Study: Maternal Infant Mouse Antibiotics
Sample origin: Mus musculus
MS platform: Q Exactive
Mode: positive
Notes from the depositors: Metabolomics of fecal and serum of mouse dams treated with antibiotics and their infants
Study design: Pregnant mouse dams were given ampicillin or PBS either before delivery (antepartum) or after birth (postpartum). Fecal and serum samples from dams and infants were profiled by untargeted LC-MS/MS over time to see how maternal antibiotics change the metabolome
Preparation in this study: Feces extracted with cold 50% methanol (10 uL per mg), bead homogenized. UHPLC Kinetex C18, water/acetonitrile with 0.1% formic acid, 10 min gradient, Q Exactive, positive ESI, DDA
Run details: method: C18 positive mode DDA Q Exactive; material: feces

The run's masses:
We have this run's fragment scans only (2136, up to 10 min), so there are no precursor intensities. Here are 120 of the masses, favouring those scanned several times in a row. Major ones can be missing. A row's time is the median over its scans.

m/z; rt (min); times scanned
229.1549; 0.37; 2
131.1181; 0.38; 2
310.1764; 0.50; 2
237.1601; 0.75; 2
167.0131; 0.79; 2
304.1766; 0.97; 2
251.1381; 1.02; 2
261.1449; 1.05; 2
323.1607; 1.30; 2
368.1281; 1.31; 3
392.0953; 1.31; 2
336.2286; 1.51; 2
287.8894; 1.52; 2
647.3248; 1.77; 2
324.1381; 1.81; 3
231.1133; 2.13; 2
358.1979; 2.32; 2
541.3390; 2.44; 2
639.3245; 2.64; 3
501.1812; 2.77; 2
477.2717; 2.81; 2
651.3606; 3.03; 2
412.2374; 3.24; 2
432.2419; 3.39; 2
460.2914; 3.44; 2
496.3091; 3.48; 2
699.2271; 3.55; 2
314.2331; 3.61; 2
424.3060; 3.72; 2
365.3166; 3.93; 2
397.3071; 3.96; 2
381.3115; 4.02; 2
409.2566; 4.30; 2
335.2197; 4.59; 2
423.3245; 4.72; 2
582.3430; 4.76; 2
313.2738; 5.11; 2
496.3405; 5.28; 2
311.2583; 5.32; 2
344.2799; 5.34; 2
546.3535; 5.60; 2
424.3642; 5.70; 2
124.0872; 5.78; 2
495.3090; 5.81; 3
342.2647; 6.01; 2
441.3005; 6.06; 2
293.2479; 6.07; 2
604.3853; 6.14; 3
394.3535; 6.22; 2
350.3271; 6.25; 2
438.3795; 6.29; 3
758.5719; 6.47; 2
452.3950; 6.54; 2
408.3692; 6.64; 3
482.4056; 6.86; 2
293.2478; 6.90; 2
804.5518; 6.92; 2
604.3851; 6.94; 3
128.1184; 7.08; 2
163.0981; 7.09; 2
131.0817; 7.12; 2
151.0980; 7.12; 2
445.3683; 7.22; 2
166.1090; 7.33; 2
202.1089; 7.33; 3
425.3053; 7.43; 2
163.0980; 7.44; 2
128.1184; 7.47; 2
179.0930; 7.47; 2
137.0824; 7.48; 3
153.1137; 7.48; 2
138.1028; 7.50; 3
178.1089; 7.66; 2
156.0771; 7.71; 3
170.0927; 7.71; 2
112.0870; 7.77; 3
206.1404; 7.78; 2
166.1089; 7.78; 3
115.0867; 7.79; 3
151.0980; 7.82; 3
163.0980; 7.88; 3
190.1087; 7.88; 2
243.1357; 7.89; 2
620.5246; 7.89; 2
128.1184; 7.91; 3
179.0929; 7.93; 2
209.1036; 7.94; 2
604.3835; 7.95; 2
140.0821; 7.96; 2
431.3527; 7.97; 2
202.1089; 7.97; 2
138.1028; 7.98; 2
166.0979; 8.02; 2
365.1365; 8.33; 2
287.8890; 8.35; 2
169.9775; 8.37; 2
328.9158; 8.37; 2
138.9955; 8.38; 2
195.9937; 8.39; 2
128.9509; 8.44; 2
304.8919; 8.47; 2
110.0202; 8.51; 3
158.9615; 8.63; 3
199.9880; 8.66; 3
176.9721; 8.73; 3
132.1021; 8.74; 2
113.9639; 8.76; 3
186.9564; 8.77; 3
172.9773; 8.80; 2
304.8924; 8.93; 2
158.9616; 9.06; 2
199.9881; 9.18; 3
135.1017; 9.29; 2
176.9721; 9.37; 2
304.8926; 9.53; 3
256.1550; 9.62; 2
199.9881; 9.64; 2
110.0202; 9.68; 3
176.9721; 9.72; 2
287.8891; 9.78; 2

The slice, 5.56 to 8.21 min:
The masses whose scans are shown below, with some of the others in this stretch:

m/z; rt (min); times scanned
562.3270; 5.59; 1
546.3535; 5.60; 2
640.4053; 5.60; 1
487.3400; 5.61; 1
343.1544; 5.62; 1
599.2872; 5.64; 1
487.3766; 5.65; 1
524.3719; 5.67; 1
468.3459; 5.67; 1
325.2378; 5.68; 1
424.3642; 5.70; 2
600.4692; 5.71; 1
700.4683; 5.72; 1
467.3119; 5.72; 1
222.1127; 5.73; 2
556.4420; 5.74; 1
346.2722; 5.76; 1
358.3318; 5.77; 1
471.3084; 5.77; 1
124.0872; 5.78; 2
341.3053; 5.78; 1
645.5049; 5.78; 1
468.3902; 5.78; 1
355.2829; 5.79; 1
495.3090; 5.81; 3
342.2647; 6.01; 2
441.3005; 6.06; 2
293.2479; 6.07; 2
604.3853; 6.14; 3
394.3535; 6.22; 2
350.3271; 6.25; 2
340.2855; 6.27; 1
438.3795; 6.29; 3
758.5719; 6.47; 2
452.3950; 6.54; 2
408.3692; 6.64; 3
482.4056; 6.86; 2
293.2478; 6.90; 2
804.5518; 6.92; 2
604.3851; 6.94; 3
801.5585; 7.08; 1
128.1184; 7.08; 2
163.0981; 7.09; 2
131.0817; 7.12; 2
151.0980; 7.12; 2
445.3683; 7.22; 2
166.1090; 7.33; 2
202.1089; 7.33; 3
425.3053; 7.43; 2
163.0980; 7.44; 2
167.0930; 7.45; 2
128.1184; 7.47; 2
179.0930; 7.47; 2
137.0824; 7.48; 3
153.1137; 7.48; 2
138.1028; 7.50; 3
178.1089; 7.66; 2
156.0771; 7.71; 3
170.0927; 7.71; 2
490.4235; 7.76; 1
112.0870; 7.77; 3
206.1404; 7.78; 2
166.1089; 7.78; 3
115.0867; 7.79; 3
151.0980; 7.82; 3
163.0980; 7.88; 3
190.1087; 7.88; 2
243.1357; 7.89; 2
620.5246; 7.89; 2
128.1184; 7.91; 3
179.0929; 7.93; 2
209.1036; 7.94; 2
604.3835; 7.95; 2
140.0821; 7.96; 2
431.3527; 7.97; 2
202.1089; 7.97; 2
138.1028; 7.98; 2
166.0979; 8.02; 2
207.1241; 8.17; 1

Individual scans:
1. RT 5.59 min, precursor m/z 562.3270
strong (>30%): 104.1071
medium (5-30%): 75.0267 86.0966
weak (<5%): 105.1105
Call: Likely the lipid LPC 18:0 (C26H54NO7P, [M+K]+). Estimated probability 0.75.
Fragment ions:
86.0966 C5H12N+
104.1071 C5H14NO+

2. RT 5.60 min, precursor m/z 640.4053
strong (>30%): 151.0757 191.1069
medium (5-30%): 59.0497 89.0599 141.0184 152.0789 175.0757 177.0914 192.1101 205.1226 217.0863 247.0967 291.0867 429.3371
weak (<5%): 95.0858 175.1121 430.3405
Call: Ion formula probably C34H58NO10+. Estimated probability 0.66.
Fragment ions:
59.0497 C3H7O+
95.0858 C7H11+
141.0184 C6H5O4+
151.0757 C9H11O2+
175.0757 C11H11O2+
175.1121 C12H15O+
177.0914 C11H13O2+
191.1069 C12H15O2+
205.1226 C13H17O2+
217.0863 C13H13O3+
247.0967 C14H15O4+
291.0867 C15H15O6+
429.3371 C28H45O3+
Structure candidates for C34H54O10 [M+NH4]+, most likely first:
Cc1c(OC2OC(C(=O)O)C(O)C(O)C2O)cc2c(c1C)OC(C)(CCCC(C)CCCC(C)CCCC(C)C(=O)O)CC2 (in silico), p=7%
Cc1c(O)cc2c(c1C)OC(C)(CCCC(C)CCCC(C)CCCC(C)C(=O)OC1OC(C(=O)O)C(O)C(O)C1O)CC2 (in silico), p=3%
other, p=90%

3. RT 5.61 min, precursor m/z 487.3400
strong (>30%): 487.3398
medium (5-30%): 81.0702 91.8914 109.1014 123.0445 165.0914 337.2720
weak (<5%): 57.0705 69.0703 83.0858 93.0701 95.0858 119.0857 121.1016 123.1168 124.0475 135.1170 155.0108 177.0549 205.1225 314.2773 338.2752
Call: Low-mass fragments fit 165.0914 C10H13O2+, 135.1170 C10H15+, 123.1168 C9H15+, 123.0445 C7H7O2+, 121.1016 C9H13+, 119.0857 C9H11+, 109.1014 C8H13+, 95.0858 C7H11+, 93.0701 C7H9+, 83.0858 C6H11+, 81.0702 C6H9+, 69.0703 C5H9+, 57.0705 C4H9+.

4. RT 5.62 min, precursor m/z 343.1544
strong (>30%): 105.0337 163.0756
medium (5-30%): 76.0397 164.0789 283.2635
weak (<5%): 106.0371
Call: Tentatively Di(propylene glycol) dibenzoate, CC(COCC(C)OC(=O)c1ccccc1)OC(=O)c1ccccc1 (C20H22O5, [M+H]+). Estimated probability 0.59. Class: Benzene and substituted derivatives.
Fragment ions:
105.0337 C7H5O+
163.0756 C10H11O2+
Structure candidates for C20H22O5 [M+H]+, most likely first:
Di(propylene glycol) dibenzoate, CC(COCC(C)OC(=O)c1ccccc1)OC(=O)c1ccccc1, p=59%
2-(2-benzoyloxypropoxy)propyl benzoate, CC(COC(=O)c1ccccc1)OCC(C)OC(=O)c1ccccc1, p=11%
3-(3-benzoyloxypropoxy)propyl benzoate, O=C(OCCCOCCCOC(=O)c1ccccc1)c1ccccc1, p=10%
2-(1-benzoyloxypropan-2-yloxy)propyl benzoate, CC(COC(=O)c1ccccc1)OC(C)COC(=O)c1ccccc1, p=9%
other, p=11%

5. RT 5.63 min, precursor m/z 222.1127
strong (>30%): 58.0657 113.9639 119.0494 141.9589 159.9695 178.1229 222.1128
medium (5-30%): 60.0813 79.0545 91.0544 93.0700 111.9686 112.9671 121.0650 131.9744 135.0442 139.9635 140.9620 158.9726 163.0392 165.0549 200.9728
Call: Ion formula probably C12H16NO3+.

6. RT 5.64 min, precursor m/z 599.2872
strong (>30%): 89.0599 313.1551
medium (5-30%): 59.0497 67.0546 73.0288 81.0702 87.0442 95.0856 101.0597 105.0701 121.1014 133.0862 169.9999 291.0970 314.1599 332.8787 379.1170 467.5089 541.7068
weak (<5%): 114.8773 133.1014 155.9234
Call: Ion formula probably C34H39N4O6+. Estimated probability 0.79.
Fragment ions:
59.0497 C3H7O+
67.0546 C5H7+
73.0288 C3H5O2+
81.0702 C6H9+
87.0442 C4H7O2+
95.0856 C7H11+
101.0597 C5H9O2+
105.0701 C8H9+
121.1014 C9H13+
133.1014 C10H13+
313.1551 C18H21N2O3+
Structure candidates for C34H38N4O6 [M+H]+, most likely first:
C=CC1=C(C)C(=O)NC1=Cc1[nH]c(C(C)c2[nH]c(C=C3NC(=O)C(C)=C3C=C)c(C)c2CCC(=O)O)c(CCC(=O)O)c1C, p=10%
C=CC1=C(C)C(=O)NC1=CC1=NC(C(C)c2[nH]c(C=C3NC(=O)C(C)=C3C=C)c(C)c2CCC(=O)O)C(CCC(=O)O)=C1C, p=5%
C=CC1=C(C)C(=Cc2[nH]c(Cc3[nH]c(C=C4NC(=O)C(C)=C4C=C)c(C)c3CCC(=O)O)c(CCC(=O)OC)c2C)NC1=O, p=4%
C=CC1=C(C)C(=Cc2[nH]c(Cc3[nH]c(C=C4NC(=O)C(C)=C4C=C)c(C)c3CCC(=O)OC)c(CCC(=O)O)c2C)NC1=O, p=3%
other, p=78%

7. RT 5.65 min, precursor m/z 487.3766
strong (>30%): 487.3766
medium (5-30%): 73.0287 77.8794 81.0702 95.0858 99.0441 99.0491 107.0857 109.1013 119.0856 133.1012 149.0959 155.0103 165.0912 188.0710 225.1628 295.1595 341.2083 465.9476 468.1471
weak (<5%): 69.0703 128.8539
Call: Low-mass fragments fit 149.0959 C10H13O+, 133.1012 C10H13+, 119.0856 C9H11+, 109.1013 C8H13+, 107.0857 C8H11+, 99.0441 C5H7O2+, 95.0858 C7H11+, 81.0702 C6H9+, 73.0287 C3H5O2+, 69.0703 C5H9+.

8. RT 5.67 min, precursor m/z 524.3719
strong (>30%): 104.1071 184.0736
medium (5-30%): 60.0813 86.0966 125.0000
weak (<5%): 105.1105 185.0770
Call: Comes out with scan 1, and the two masses fit one molecule, C26H54NO7P, as [M+K]+ there and [M+H]+ here. Lipid: LPC 18:0 (C26H54NO7P, [M+H]+).
Fragment ions:
60.0813 C3H10N+
86.0966 C5H12N+
104.1071 C5H14NO+
125.0000 C2H6O4P+
184.0736 C5H15NO4P+

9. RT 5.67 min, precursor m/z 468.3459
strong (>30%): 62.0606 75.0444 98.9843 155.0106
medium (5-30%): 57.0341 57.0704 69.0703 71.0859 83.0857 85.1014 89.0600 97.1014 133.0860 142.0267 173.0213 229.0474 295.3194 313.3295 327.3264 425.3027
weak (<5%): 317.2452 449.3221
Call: Tentatively the lipid LPE O-18:0 (C23H50NO6P, [M+H]+). Estimated probability 0.70.
Fragment ions:
57.0341 C3H5O+
57.0704 C4H9+
62.0606 C2H8NO+
69.0703 C5H9+
71.0859 C5H11+
75.0444 C3H7O2+
83.0857 C6H11+
85.1014 C6H13+
97.1014 C7H13+
98.9843 H4O4P+
142.0267 C2H9NO4P+
155.0106 C3H8O5P+
173.0213 C3H10O6P+
327.3264 C21H43O2+
425.3027 C21H46O6P+ loss of C2H5N

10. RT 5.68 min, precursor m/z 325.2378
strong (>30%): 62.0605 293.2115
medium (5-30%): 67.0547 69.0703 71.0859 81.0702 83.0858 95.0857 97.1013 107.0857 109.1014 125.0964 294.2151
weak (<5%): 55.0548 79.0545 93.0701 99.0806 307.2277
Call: Composition C19H33O4+; not identified further. This scan alone may not settle the call. Some main peaks are unassigned, so the spectrum may be mixed.

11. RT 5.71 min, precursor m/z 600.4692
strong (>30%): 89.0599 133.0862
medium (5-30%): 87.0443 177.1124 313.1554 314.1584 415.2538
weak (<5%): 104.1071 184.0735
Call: Likely Polidocanol, CCCCCCCCCCCCOCCOCCOCCOCCOCCOCCOCCOCCOCCO or a close isomer (C30H62O10, [M+NH4]+). Estimated probability 0.85. Class: Organooxygen compounds.
Fragment ions:
87.0443 C4H7O2+
89.0599 C4H9O2+
133.0862 C6H13O3+
177.1124 C8H17O4+
415.2538 C18H39O10+

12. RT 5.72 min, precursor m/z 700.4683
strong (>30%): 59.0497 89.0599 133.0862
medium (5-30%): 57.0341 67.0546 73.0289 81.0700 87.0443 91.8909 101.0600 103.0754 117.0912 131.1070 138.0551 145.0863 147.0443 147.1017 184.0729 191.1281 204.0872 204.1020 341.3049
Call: Low-mass fragments fit 147.1017 C7H15O3+, 145.0863 C7H13O3+, 138.0551 C7H8NO2+, 133.0862 C6H13O3+, 131.1070 C7H15O2+, 117.0912 C6H13O2+, 103.0754 C5H11O2+, 101.0600 C5H9O2+, 89.0599 C4H9O2+, 87.0443 C4H7O2+, 81.0700 C6H9+, 73.0289 C3H5O2+, 67.0546 C5H7+, 59.0497 C3H7O+, 57.0341 C3H5O+. Often a marker: 133.0862 (polyethylene glycol unit), 89.0599 (polyethylene glycol unit); isomers are possible. Ranked ion formulas (unconfirmed): C34H72NO9P2+ 0.13.

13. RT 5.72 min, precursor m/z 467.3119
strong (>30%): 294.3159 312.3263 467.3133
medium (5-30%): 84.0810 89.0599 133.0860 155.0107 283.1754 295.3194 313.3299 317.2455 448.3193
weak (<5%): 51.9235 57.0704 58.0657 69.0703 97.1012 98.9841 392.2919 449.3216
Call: Low-mass fragments fit 133.0860 C6H13O3+, 89.0599 C4H9O2+, 84.0810 C5H10N+, 57.0704 C4H9+.

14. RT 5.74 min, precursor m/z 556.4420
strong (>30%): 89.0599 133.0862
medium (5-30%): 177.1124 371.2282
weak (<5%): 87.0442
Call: Likely Octaethylene glycol monododecyl ether, CCCCCCCCCCCCOCCOCCOCCOCCOCCOCCOCCOCCO or a close isomer (C28H58O9, [M+NH4]+). Estimated probability 0.74. Class: Organooxygen compounds.
Fragment ions:
87.0442 C4H7O2+
89.0599 C4H9O2+
133.0862 C6H13O3+
177.1124 C8H17O4+
371.2282 C16H35O9+

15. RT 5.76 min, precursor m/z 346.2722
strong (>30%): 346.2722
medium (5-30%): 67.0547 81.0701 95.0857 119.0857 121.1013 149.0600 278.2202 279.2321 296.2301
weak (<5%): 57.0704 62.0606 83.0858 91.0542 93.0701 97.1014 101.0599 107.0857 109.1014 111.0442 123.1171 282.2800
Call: Ion formula probably C20H37NNaO2+. Another ion of the same compound would help confirm this. Estimated probability 0.81.
Fragment ions:
57.0704 C4H9+
62.0606 C2H8NO+
67.0547 C5H7+
81.0701 C6H9+
83.0858 C6H11+
91.0542 C7H7+
93.0701 C7H9+
95.0857 C7H11+
97.1014 C7H13+
101.0599 C5H9O2+
107.0857 C8H11+
109.1014 C8H13+
111.0442 C6H7O2+
119.0857 C9H11+
121.1013 C9H13+
123.1171 C9H15+
279.2321 C18H31O2+ loss of C2H6NNa
282.2800 C18H36NO+ loss of C2HNaO
346.2722 precursor

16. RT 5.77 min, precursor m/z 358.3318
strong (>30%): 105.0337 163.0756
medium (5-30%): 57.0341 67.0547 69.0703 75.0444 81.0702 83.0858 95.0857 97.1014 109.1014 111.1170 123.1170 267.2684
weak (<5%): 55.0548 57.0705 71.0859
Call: Composition C21H44NO3+; not identified further. Estimated probability 0.98.
Fragment ions:
55.0548 C4H7+
57.0341 C3H5O+
57.0705 C4H9+
67.0547 C5H7+
69.0703 C5H9+
71.0859 C5H11+
75.0444 C3H7O2+
81.0702 C6H9+
83.0858 C6H11+
95.0857 C7H11+
97.1014 C7H13+
109.1014 C8H13+
111.1170 C8H15+
123.1170 C9H15+
267.2684 C18H35O+ loss of C3H9NO2

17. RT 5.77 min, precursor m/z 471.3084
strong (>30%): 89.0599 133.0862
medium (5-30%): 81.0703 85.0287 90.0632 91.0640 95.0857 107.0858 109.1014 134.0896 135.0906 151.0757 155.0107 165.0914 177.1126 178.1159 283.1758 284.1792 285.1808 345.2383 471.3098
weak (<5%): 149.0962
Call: Low-mass fragments fit 165.0914 C10H13O2+, 151.0757 C9H11O2+, 133.0862 C6H13O3+, 109.1014 C8H13+, 107.0858 C8H11+, 95.0857 C7H11+, 89.0599 C4H9O2+, 85.0287 C4H5O2+, 81.0703 C6H9+. Often a marker: 133.0862 (polyethylene glycol unit), 89.0599 (polyethylene glycol unit); isomers are possible. Ranked ion formulas (unconfirmed): C22H48O8P+ 0.10.

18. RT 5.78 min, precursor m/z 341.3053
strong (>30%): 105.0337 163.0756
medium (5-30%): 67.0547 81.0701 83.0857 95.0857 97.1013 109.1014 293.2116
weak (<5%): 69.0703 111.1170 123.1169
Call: Composition C21H41O3+; not identified further.

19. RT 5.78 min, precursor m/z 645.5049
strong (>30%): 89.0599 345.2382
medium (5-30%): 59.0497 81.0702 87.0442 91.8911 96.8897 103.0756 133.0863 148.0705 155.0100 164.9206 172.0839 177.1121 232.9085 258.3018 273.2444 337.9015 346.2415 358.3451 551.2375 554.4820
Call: Low-mass fragments fit 133.0863 C6H13O3+, 103.0756 C5H11O2+, 89.0599 C4H9O2+, 87.0442 C4H7O2+, 81.0702 C6H9+, 59.0497 C3H7O+. Often a marker: 133.0863 (polyethylene glycol unit), 89.0599 (polyethylene glycol unit); isomers are possible. Ranked ion formulas (unconfirmed): C35H69N2O8+ 0.20.

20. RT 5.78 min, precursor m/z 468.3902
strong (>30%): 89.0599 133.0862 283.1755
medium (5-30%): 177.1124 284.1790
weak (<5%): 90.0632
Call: Ion C24H54NO7+, likely [M+NH4]+ of C24H50O7; structure open. Estimated probability 0.84. Class: Organooxygen compounds.
Fragment ions:
283.1755 C12H27O7+
Structure candidates for C24H50O7 [M+NH4]+, most likely first:
Hexaethylene glycol monododecyl ether, CCCCCCCCCCCCOCCOCCOCCOCCOCCOCCO, p=38%
CCCCCCCCCCC(C)OCCOCCOCCOCCOCCOCCO (in silico), p=5%
other, p=57%

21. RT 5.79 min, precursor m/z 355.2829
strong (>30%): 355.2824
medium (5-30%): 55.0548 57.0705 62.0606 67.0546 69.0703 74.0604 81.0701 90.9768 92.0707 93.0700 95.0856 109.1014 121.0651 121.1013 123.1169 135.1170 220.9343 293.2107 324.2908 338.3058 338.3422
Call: Composition C19H40NaO4+; not identified further. Another ion of the same compound would help confirm this.

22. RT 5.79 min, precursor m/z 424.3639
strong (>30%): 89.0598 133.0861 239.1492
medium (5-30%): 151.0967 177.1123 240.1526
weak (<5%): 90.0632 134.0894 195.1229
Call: Likely Laureth-5, CCCCCCCCCCCCOCCOCCOCCOCCOCCO or a close isomer (C22H46O6, [M+NH4]+). Estimated probability 0.78. Class: Organooxygen compounds.
Fragment ions:
151.0967 C6H15O4+
195.1229 C8H19O5+
239.1492 C10H23O6+
Structure candidates for C22H46O6 [M+NH4]+, most likely first:
Laureth-5, CCCCCCCCCCCCOCCOCCOCCOCCOCCO, p=49%
CCCCCCCCCCC(C)OCCOCCOCCOCCOCCO, p=17%
CCCCCCCCCC(CC)OCCOCCOCCOCCOCCO, p=9%
CCCCCCCC(CCCC)OCCOCCOCCOCCOCCO, p=4%
other, p=21%

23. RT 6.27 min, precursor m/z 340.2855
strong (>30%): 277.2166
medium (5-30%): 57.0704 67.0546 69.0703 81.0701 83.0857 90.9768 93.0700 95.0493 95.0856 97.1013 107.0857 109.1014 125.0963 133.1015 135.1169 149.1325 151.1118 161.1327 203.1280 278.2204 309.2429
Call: Ion C20H38NO3+, likely [M+NH4]+ of C20H34O3; structure open. Estimated probability 0.88.
Fragment ions:
57.0704 C4H9+
67.0546 C5H7+
69.0703 C5H9+
81.0701 C6H9+
83.0857 C6H11+
93.0700 C7H9+
95.0493 C6H7O+
95.0856 C7H11+
97.1013 C7H13+
107.0857 C8H11+
109.1014 C8H13+
125.0963 C8H13O+
133.1015 C10H13+
135.1169 C10H15+
149.1325 C11H17+
151.1118 C10H15O+
161.1327 C12H17+
277.2166 C18H29O2+
309.2429 C19H33O3+ loss of CH5N

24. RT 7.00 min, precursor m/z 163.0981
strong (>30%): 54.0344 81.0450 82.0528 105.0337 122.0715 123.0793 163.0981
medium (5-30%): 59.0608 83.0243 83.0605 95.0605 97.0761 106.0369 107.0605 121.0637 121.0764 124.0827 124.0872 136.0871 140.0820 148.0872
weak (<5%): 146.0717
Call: Composition C8H11N4+; not identified further. Estimated probability 1.00.
Fragment ions:
54.0344 C3H4N+
59.0608 C2H7N2+
81.0450 C4H5N2+ loss of C4H6N2
83.0605 C4H7N2+ loss of C4H4N2
95.0605 C5H7N2+ loss of C3H4N2
97.0761 C5H9N2+ loss of C3H2N2
107.0605 C6H7N2+ loss of C2H4N2
121.0637 C6H7N3+•
121.0764 C7H9N2+ loss of CH2N2
122.0715 C6H8N3+ loss of C2H3N
123.0793 C6H9N3+•
124.0872 C6H10N3+ loss of C2HN
136.0871 C7H10N3+ loss of HCN
146.0717 C8H8N3+ loss of NH3
163.0981 precursor

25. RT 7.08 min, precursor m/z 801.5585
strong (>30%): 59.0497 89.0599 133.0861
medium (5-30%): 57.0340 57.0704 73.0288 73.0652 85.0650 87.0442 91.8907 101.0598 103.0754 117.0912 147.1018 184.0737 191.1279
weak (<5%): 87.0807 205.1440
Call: Low-mass fragments fit 147.1018 C7H15O3+, 133.0861 C6H13O3+, 117.0912 C6H13O2+, 103.0754 C5H11O2+, 101.0598 C5H9O2+, 89.0599 C4H9O2+, 87.0442 C4H7O2+, 85.0650 C5H9O+, 73.0652 C4H9O+, 73.0288 C3H5O2+, 59.0497 C3H7O+, 57.0704 C4H9+, 57.0340 C3H5O+. Often a marker: 133.0861 (polyethylene glycol unit), 89.0599 (polyethylene glycol unit); isomers are possible.

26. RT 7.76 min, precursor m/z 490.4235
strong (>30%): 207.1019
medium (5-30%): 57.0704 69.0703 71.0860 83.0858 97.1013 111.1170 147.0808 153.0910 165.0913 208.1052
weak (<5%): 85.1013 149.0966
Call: Low-mass fragments fit 165.0913 C10H13O2+, 111.1170 C8H15+, 97.1013 C7H13+, 83.0858 C6H11+, 71.0860 C5H11+, 69.0703 C5H9+, 57.0704 C4H9+.

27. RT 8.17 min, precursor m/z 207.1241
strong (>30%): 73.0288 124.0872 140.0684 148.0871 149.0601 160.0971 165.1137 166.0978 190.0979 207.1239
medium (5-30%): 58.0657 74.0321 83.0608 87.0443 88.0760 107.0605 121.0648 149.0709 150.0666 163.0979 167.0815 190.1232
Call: Ion formula probably C10H15N4O+. Estimated probability 0.77.
Fragment ions:
58.0657 C3H8N+
83.0608 C4H7N2+
88.0760 C4H10NO+
107.0605 C6H7N2+
121.0648 C8H9O+ loss of C2H6N4
124.0872 C6H10N3+ loss of C4H5NO
148.0871 C8H10N3+ loss of C2H5NO
149.0709 C8H9N2O+ loss of C2H6N2
150.0666 C7H8N3O+ loss of C3H7N
163.0979 C8H11N4+ loss of C2H4O
165.1137 C8H13N4+ loss of C2H2O
166.0978 C8H12N3O+ loss of C2H3N
190.0979 C10H12N3O+ loss of NH3
207.1239 precursor

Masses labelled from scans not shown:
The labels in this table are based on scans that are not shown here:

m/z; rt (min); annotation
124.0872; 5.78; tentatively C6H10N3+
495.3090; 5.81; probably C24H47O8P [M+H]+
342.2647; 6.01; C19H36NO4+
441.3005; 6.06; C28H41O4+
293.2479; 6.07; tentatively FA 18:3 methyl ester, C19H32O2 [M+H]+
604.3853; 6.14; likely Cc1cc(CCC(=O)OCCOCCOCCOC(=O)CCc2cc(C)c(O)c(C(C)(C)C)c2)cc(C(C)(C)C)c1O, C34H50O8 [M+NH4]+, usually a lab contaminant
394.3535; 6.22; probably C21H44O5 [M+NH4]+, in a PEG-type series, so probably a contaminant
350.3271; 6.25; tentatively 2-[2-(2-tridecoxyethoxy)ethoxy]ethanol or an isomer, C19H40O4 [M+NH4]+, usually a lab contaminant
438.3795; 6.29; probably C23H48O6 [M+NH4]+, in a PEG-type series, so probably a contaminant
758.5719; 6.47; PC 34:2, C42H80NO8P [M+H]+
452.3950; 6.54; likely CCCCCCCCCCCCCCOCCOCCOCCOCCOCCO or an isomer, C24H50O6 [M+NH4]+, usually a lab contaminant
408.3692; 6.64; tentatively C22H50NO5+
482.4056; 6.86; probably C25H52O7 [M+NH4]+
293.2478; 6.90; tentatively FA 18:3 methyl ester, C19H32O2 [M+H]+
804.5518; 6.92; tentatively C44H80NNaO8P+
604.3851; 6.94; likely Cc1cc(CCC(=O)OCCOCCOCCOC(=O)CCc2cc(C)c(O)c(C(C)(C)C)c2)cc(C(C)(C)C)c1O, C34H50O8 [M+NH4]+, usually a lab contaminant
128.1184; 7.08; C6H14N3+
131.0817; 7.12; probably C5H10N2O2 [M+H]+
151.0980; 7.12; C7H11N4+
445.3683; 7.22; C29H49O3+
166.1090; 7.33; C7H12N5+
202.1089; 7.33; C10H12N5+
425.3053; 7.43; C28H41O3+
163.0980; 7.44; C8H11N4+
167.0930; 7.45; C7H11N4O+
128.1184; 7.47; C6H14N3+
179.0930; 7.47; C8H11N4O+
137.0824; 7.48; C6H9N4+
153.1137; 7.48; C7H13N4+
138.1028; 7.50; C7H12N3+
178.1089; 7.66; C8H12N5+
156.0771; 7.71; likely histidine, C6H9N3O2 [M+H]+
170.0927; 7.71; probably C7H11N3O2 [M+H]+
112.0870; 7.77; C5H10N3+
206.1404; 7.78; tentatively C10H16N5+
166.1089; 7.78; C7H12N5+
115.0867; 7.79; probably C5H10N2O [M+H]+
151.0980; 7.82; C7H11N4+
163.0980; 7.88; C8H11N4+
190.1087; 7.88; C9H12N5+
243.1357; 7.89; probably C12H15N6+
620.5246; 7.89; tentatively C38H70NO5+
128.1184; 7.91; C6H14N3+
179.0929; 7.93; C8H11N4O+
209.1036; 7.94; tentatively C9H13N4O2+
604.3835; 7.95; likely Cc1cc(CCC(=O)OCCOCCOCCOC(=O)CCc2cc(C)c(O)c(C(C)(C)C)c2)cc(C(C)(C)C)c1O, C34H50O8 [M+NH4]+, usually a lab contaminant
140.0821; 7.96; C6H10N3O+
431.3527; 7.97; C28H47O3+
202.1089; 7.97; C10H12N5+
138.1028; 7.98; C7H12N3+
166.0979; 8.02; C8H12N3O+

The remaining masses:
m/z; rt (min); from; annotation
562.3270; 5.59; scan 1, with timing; probably [M+K]+ of the molecule that gives 524.3719 (LPC 18:0)
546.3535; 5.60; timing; probably [M+Na]+ of the molecule that gives 524.3719 (LPC 18:0)
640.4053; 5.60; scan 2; tentatively C34H58NO10+
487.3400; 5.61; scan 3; unknown
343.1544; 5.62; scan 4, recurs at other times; tentatively Di(propylene glycol) dibenzoate, C20H22O5 [M+H]+, usually a lab contaminant (perhaps background, or a peak's tail)
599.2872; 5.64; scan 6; tentatively C34H39N4O6+
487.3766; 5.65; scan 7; unknown
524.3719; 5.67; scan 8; LPC 18:0, C26H54NO7P [M+H]+
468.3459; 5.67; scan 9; tentatively LPE O-18:0, C23H50NO6P [M+H]+
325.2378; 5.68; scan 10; probably C19H33O4+ (the spectrum may be mixed)
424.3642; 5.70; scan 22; likely Laureth-5 or an isomer, C22H46O6 [M+NH4]+, usually a lab contaminant
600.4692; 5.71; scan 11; likely Polidocanol or an isomer, C30H62O10 [M+NH4]+, usually a lab contaminant
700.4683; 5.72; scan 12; unknown
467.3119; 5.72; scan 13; unknown
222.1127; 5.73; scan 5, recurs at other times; tentatively C12H16NO3+ (perhaps background, or a peak's tail)
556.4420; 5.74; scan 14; likely Octaethylene glycol monododecyl ether or an isomer, C28H58O9 [M+NH4]+, usually a lab contaminant
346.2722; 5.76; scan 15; tentatively C20H37NNaO2+
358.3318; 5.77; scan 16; C21H44NO3+
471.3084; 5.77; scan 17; unknown
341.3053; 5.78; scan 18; probably C21H41O3+
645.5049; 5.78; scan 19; unknown
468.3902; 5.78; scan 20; probably C24H50O7 [M+NH4]+, in a PEG-type series, so probably a contaminant
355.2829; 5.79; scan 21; probably C19H40NaO4+
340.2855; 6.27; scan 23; probably C20H34O3 [M+NH4]+
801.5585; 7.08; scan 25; unknown
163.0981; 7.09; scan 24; C8H11N4+
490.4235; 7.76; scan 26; unknown
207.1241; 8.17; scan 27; tentatively C10H15N4O+

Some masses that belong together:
- At 5.67 min, 3 masses probably come from one molecule, LPC 18:0 (C26H54NO7P): 524.3719 [M+H]+, 546.3535 [M+Na]+ and 562.3270 [M+K]+.